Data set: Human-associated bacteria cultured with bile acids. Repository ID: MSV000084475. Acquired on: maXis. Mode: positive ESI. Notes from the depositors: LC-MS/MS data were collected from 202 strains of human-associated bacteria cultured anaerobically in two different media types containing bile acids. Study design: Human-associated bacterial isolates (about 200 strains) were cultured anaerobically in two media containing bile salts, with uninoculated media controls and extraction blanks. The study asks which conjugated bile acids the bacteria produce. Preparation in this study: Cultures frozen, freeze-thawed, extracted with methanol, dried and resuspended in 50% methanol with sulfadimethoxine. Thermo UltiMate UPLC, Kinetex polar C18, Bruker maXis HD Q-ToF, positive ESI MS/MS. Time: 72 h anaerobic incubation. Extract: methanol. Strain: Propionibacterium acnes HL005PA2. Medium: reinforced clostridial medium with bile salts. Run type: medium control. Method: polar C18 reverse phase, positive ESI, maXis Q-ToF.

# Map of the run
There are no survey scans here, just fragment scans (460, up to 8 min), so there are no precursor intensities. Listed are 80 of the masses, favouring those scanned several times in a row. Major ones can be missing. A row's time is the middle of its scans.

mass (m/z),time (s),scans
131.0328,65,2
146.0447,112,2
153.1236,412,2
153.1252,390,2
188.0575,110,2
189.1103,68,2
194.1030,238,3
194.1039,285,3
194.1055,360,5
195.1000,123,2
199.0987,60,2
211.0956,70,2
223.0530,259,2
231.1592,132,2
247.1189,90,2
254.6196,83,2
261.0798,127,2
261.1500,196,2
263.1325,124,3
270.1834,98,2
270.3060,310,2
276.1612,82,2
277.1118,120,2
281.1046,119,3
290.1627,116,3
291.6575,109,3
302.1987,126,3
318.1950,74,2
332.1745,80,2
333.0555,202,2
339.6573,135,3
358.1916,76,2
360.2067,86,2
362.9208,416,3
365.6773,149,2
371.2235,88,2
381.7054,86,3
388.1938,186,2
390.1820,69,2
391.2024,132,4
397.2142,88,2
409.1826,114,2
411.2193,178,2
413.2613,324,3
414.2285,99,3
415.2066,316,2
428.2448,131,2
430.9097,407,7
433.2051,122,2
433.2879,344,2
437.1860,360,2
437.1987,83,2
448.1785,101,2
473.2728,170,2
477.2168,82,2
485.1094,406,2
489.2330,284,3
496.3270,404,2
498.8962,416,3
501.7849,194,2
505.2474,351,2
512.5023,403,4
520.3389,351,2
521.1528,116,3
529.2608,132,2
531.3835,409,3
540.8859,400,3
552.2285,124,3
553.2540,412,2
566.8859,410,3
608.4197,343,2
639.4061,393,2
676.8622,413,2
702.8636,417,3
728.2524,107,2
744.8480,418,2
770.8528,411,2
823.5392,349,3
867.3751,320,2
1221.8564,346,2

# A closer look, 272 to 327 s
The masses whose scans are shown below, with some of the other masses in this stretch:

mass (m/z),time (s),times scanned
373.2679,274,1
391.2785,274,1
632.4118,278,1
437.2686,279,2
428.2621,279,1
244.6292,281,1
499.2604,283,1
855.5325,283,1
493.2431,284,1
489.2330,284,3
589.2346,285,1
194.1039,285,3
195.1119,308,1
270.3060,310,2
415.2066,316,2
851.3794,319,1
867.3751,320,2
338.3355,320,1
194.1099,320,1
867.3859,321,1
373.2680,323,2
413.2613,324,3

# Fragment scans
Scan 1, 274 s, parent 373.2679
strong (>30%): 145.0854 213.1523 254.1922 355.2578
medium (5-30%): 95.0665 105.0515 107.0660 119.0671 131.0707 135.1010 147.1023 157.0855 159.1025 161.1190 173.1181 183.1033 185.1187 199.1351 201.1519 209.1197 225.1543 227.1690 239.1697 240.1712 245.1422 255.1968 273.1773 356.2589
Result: Tentative formulas, best first: C19H37N2O5+ 0.54. Top candidate: [M+H]+ of C19H36N2O5. Assuming C19H37N2O5+: fragment formulas: 355.2578 C19H35N2O4+, 173.1181 C9H17O3+, 159.1025 C8H15O3+, 157.0855 C8H13O3+, 147.1023 C7H15O3+, 145.0854 C7H13O3+, 135.1010 C6H15O3+, 131.0707 C6H11O3+. Losses from the precursor: H2O to 355.2578.

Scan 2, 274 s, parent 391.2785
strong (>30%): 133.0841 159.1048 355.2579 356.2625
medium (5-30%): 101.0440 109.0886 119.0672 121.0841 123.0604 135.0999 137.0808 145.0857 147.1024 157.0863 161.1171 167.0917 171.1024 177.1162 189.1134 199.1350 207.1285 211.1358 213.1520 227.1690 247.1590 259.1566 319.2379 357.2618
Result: Losses from the precursor: 2 H2O to 355.2579. By mass alone: 171.1024 C9H15O3+, 157.0863 C8H13O3+, 147.1024 C7H15O3+.

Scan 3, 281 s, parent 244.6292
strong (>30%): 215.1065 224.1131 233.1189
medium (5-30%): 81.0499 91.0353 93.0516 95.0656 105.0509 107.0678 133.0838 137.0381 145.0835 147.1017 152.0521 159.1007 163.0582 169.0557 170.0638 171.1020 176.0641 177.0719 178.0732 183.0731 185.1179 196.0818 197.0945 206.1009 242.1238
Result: Unassigned.

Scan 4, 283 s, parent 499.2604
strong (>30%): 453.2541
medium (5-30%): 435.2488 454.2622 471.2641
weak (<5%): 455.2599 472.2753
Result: Losses from the precursor: CO to 471.2641, CH2O2 to 453.2541.

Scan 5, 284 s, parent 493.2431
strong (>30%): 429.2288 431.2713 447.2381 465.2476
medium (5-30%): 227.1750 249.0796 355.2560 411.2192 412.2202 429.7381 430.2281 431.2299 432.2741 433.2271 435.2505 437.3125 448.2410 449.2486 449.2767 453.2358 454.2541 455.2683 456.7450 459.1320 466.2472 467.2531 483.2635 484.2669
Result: Ion formula probably C27H33N4O5+. A better scan would help confirm this.
Annotated peaks: m/z 227.1750 C12H23N2O2+; m/z 411.2192 C26H27N4O+; m/z 429.2288 C26H29N4O2+ loss of CH2O2 + H2O; m/z 447.2381 C26H31N4O3+ loss of CH2O2; m/z 453.2358 C26H33N2O5+ loss of CN2; m/z 465.2476 C26H33N4O4+ loss of CO

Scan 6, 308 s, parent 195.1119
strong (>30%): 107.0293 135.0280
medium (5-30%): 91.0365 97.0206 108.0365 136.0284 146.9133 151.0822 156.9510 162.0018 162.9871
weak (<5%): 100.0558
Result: Ion formula probably C10H15N2O2+. A better scan would help confirm this. Much of the strong signal is not assigned to this ion.

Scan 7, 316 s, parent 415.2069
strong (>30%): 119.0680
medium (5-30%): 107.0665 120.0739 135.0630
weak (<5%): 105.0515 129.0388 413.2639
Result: Ion formula probably C22H32NaO6+. A better scan would help confirm this.

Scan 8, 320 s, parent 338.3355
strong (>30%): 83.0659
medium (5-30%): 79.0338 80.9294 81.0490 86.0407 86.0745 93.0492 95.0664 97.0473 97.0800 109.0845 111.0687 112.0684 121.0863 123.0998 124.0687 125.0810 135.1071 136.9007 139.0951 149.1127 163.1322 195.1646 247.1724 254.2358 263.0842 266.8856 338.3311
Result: By mass alone: 121.0863 C5H13O3+.

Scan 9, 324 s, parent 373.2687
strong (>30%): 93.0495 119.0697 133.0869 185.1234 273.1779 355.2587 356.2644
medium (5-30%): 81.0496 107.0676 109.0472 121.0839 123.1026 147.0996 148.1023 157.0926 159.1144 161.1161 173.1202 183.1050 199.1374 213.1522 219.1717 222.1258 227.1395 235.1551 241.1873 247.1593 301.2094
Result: Ion formula probably C19H37N2O5+. Much of the strong signal is not assigned to this ion.

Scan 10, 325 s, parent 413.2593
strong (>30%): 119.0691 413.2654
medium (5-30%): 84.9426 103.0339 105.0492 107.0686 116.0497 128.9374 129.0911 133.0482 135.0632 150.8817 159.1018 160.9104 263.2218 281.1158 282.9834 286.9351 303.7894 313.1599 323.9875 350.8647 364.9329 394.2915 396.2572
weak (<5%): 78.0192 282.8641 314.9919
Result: By mass alone: 159.1018 C8H15O3+, 129.0911 C7H13O2+, 116.0497 C8H6N+.

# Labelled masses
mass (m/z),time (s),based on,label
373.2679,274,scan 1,not assigned
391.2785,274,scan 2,not assigned
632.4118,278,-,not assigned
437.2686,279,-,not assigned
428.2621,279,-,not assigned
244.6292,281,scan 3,not assigned
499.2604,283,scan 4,not assigned
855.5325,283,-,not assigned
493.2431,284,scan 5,tentatively C27H33N4O5+
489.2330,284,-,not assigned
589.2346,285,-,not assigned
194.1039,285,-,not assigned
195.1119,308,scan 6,tentatively C10H15N2O2+ (the spectrum may be mixed)
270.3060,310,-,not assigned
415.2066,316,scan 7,tentatively C22H32NaO6+
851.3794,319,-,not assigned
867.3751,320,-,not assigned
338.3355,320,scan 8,not assigned
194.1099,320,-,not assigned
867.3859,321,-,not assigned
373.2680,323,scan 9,tentatively C19H37N2O5+ (the spectrum may be mixed)
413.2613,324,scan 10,not assigned